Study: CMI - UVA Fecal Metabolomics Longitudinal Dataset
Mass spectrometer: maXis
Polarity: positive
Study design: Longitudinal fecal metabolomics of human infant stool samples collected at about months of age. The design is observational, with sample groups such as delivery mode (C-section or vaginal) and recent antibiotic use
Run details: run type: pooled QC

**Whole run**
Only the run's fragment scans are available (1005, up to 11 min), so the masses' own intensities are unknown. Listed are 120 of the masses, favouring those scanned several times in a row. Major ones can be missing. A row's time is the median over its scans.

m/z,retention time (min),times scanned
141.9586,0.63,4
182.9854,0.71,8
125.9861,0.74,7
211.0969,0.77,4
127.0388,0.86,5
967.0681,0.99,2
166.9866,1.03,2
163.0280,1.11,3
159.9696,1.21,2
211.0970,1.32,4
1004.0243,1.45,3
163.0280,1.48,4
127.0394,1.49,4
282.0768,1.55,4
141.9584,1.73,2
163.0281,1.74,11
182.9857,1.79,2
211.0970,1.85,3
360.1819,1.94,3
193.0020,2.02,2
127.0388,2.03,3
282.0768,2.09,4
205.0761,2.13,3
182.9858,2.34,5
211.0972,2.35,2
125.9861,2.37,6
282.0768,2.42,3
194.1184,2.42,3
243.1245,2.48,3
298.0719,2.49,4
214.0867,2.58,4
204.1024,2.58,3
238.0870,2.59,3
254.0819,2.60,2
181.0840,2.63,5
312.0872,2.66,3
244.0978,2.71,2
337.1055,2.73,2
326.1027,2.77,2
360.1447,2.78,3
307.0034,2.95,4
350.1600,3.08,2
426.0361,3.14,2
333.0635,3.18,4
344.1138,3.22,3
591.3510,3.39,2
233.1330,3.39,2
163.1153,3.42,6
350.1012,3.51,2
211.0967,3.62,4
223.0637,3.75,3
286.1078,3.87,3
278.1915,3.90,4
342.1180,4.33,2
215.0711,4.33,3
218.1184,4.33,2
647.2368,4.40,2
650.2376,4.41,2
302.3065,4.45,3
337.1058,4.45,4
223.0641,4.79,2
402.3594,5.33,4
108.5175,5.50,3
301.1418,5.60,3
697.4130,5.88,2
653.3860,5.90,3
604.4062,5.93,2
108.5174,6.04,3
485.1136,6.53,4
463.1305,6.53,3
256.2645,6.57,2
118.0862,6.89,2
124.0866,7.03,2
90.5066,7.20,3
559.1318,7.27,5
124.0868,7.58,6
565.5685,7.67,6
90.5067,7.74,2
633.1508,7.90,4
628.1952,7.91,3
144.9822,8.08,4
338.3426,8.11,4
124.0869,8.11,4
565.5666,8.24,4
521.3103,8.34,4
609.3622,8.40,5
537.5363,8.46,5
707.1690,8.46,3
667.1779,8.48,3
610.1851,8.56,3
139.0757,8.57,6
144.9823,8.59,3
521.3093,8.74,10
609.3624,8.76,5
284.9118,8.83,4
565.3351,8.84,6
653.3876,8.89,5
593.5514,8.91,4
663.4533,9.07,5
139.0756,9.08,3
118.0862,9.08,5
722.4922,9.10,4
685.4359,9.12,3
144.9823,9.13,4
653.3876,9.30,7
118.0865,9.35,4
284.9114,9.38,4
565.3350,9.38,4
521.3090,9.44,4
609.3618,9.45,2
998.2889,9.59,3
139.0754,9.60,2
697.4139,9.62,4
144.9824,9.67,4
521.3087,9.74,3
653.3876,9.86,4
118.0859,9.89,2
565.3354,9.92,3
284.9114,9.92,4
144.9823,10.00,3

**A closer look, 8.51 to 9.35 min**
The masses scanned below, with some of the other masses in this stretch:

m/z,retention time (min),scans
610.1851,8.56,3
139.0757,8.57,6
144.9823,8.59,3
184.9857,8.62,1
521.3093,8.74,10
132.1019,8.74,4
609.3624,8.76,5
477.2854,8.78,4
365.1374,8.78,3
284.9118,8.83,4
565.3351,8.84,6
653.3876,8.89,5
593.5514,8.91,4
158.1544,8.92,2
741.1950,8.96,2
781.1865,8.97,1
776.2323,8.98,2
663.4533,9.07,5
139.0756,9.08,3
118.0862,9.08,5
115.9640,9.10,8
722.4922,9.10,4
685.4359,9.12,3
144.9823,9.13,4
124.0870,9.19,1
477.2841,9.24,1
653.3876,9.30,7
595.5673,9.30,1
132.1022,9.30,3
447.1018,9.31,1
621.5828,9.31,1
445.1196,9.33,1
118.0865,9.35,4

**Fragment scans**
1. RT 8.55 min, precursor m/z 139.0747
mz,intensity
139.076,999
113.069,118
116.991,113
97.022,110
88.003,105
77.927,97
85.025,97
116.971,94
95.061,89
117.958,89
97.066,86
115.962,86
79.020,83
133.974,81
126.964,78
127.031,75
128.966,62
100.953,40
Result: Composition C8H11O2+; not identified further. A better scan would help confirm this.

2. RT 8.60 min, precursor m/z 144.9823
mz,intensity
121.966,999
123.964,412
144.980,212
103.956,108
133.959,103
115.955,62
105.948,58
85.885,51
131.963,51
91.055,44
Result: Likely inorganic or metal-containing ion.

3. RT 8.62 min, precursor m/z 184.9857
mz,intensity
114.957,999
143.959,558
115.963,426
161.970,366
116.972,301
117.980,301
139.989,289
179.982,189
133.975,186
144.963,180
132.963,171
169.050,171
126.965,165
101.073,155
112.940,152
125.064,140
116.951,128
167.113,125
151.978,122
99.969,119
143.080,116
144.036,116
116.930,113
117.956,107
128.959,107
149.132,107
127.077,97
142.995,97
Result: Likely inorganic or metal-containing ion. A better scan would help confirm this.

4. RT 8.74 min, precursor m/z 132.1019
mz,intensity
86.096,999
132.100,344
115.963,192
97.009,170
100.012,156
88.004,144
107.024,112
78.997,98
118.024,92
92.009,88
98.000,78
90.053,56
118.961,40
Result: C6H14NO2+; most likely C6H13NO2 as [M+H]+. No structure assigned.
Ranked candidates for C6H13NO2 [M+H]+: Leucine, CC(C)CC(N)C(=O)O: 0.50; Isoleucine, CCC(C)C(N)C(=O)O: 0.07; other: 0.43
Assigned peaks: m/z 86.096 C5H12N+ loss of CH2O2

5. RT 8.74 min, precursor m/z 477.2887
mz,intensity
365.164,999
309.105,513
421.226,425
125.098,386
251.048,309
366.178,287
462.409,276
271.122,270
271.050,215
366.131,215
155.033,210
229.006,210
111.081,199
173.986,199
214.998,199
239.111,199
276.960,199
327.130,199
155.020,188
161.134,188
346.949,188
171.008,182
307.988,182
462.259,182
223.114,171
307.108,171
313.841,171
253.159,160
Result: Mass differences fit C4H8 to 421.226. Low-mass fragments fit 111.081 C7H11O+.

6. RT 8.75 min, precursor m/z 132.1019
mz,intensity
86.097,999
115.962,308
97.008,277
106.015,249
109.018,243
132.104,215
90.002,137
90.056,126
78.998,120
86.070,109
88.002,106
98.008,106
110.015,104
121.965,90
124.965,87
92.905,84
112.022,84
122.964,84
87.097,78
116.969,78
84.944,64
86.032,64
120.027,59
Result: Composition C6H14NO2+; not identified further. A better scan would help confirm this. Some main peaks are unassigned, so the spectrum may be mixed.

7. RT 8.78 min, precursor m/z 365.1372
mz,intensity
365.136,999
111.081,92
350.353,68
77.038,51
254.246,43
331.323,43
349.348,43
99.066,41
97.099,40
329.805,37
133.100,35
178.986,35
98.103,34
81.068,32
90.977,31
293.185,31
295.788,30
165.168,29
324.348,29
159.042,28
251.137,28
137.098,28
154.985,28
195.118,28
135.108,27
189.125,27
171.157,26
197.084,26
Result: Tentative composition C20H22NaO5+. Another ion of the same compound would help confirm this.

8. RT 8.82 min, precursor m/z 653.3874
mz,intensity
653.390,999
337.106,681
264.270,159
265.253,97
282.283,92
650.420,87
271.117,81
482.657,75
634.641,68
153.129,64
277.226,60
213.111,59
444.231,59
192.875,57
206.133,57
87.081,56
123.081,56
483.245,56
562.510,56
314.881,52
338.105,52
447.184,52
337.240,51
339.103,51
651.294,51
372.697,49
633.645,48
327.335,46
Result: Low-mass fragments fit 123.081 C8H11O+.

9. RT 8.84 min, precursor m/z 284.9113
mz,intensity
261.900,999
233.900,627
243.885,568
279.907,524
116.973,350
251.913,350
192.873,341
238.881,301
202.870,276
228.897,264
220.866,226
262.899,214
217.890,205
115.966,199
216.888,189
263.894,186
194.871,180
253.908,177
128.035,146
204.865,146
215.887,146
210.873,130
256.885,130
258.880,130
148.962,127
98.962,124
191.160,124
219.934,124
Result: Likely inorganic or metal-containing ion. A better scan would help confirm this.

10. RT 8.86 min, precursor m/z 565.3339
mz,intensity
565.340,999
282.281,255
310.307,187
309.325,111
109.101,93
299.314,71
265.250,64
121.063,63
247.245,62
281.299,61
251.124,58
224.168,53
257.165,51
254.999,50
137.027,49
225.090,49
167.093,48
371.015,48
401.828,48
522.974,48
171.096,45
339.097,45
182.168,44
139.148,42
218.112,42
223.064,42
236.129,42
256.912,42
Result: Low-mass fragments fit 139.148 C10H19+, 109.101 C8H13+.

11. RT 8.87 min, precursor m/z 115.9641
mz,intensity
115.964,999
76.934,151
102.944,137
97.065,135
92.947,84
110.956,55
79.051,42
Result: Likely inorganic or metal-containing ion.

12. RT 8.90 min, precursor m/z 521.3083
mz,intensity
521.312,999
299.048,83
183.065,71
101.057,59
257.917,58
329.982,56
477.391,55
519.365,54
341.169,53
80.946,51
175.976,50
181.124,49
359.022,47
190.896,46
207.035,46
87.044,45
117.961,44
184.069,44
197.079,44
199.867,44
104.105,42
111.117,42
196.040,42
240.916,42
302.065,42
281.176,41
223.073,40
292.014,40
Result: Tentative composition C27H46NaO8+. The call may need more than this one scan.

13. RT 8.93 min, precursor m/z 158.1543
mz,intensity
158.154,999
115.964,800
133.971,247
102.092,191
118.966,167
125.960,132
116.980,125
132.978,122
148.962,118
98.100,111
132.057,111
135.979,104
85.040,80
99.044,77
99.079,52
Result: Mass differences fit C4H8 to 102.092. Low-mass fragments fit 102.092 C5H12NO+.

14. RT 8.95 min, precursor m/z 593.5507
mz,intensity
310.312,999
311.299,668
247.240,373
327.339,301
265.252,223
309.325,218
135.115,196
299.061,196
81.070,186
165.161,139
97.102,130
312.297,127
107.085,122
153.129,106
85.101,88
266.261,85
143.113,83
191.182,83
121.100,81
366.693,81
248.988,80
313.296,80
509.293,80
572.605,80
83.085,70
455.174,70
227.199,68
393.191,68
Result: Composition C38H73O4+; not identified further. A better scan would help confirm this. Some main peaks are unassigned, so the spectrum may be mixed.

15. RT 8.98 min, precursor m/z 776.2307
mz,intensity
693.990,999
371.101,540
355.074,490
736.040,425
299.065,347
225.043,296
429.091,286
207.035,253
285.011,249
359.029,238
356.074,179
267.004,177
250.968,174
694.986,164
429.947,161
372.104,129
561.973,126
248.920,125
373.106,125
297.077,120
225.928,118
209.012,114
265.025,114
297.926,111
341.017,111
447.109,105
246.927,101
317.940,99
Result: Likely siloxane background ion. A better scan would help confirm this.

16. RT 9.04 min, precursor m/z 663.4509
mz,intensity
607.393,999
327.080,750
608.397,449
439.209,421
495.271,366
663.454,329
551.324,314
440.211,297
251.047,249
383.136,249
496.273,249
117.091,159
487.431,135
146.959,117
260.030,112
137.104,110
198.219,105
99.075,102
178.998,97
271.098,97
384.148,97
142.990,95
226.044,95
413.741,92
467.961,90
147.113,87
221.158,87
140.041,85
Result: Likely Tris(2,4-di-tert-butylphenyl)phosphate, CC(C)(C)c1ccc(OP(=O)(Oc2ccc(C(C)(C)C)cc2C(C)(C)C)Oc2ccc(C(C)(C)C)cc2C(C)(C)C)c(C(C)(C)C)c1 (C42H63O4P, [M+H]+).

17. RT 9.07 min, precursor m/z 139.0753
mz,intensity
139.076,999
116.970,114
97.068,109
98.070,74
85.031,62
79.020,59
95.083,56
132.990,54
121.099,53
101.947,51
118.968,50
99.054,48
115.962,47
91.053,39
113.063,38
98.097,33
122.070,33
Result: Tentative composition C8H11O2+.

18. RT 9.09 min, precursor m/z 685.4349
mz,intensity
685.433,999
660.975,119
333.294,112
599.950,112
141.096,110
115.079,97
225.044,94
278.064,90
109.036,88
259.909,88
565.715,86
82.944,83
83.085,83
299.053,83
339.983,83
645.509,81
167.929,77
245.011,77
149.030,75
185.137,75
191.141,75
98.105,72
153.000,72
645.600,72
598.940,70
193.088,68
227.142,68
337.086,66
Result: Comes out with scan 16, and together they fit one molecule, C42H63O4P, as [M+H]+ there and [M+Na]+ here. The ion is then C42H63NaO4P+.

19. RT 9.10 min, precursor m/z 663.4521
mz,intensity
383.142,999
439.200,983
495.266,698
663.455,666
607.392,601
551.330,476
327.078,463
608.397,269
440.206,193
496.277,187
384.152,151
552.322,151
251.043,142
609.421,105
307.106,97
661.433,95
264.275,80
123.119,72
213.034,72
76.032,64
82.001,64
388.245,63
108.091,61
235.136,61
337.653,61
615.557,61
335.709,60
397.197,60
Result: [M+H]+ of C42H63O4P. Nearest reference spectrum Tris(2,4-di-tert-butylphenyl)phosphate, CC(C)(C)c1cc(C(C)(C)C)ccc1OP(=O)(Oc1ccc(C(C)(C)C)cc1C(C)(C)C)Oc1ccc(C(C)(C)C)cc1C(C)(C)C; the fit is partial, so an isomer is as likely.
Assigned peaks: m/z 327.078 C18H16O4P+; m/z 383.142 C22H24O4P+; m/z 439.200 C26H32O4P+; m/z 495.266 C30H40O4P+; m/z 551.330 C34H48O4P+; m/z 607.392 C38H56O4P+ loss of C4H8; m/z 663.455 precursor

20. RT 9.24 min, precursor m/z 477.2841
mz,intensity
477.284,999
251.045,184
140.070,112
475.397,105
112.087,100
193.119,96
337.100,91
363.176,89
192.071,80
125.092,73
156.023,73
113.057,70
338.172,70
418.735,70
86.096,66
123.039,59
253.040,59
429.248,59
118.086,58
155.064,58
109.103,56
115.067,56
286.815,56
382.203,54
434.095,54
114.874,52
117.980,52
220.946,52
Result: Low-mass fragments fit 118.086 C5H12NO2+, 86.096 C5H12N+. Often a marker: 86.096 (leucine or isoleucine immonium); isomers are possible.

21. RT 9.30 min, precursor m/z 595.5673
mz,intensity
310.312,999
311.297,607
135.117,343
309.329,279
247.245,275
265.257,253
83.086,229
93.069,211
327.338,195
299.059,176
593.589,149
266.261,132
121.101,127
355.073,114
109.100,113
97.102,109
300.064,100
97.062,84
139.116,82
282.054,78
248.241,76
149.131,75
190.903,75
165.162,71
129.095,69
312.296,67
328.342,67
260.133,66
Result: Tentative composition C38H75O4+. Some main peaks are unassigned, so the spectrum may be mixed.

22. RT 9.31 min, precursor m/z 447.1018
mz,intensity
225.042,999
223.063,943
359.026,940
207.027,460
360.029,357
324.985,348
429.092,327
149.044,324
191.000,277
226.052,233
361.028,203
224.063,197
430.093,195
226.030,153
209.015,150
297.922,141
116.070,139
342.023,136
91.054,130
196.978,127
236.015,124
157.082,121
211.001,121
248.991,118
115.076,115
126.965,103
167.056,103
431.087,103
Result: Likely siloxane background ion.

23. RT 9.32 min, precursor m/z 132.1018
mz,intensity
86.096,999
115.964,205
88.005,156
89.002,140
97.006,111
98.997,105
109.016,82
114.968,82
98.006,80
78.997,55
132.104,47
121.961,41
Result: C6H14NO2+; most likely C6H13NO2 as [M+H]+. No structure assigned.
Ranked candidates for C6H13NO2 [M+H]+: Leucine, CC(C)CC(N)C(=O)O: 0.13; Isoleucine, CCC(C)C(N)C(=O)O: 0.06; Norleucine, CCCCC(N)C(=O)O: 0.04; other: 0.77
Assigned peaks: m/z 86.096 C5H12N+ loss of CH2O2

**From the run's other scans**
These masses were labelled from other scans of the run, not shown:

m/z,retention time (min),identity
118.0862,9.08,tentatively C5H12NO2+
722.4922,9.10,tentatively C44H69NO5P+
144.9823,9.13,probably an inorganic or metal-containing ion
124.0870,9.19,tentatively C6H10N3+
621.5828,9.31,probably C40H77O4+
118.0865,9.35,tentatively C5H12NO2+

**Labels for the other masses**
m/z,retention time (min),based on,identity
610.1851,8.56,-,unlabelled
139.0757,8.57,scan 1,probably C8H11O2+
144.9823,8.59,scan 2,probably an inorganic or metal-containing ion
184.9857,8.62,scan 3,probably an inorganic or metal-containing ion
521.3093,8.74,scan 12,tentatively C27H46NaO8+
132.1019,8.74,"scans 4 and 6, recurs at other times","probably C6H13NO2 [M+H]+ (perhaps background, or a peak's tail)"
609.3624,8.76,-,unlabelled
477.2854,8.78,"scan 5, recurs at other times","unlabelled (perhaps background, or a peak's tail)"
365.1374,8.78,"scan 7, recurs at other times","tentatively C20H22NaO5+ (perhaps background, or a peak's tail)"
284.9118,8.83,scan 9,probably an inorganic or metal-containing ion
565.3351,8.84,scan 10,unlabelled
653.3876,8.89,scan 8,unlabelled
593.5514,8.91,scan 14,probably C38H73O4+ (the spectrum may be mixed)
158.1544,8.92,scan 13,unlabelled
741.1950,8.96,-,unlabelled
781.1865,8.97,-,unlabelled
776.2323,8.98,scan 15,probably a siloxane background ion
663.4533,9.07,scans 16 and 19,"likely Tris(2,4-di-tert-butylphenyl)phosphate, C42H63O4P [M+H]+, usually a lab contaminant"
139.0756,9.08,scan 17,tentatively C8H11O2+
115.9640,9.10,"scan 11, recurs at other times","probably an inorganic or metal-containing ion (perhaps background, or a peak's tail)"
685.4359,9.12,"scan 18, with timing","probably [M+Na]+ of the molecule that gives 663.4533 (likely Tris(2,4-di-tert-butylphenyl)phosphate), usually a lab contaminant"
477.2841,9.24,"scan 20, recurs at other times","unlabelled (perhaps background, or a peak's tail)"
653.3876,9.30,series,"likely an ethoxylated polymer, one of a series 44.026 Da apart in neutral mass"
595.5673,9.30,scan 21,tentatively C38H75O4+ (the spectrum may be mixed)
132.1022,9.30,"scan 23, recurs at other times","probably C6H13NO2 [M+H]+ (perhaps background, or a peak's tail)"
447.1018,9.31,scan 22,probably a siloxane background ion
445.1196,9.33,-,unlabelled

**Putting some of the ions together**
- At 9.07 min, 2 masses probably come from one molecule, likely Tris(2,4-di-tert-butylphenyl)phosphate (C42H63O4P), usually a lab contaminant: 663.4533 [M+H]+ and 685.4359 [M+Na]+.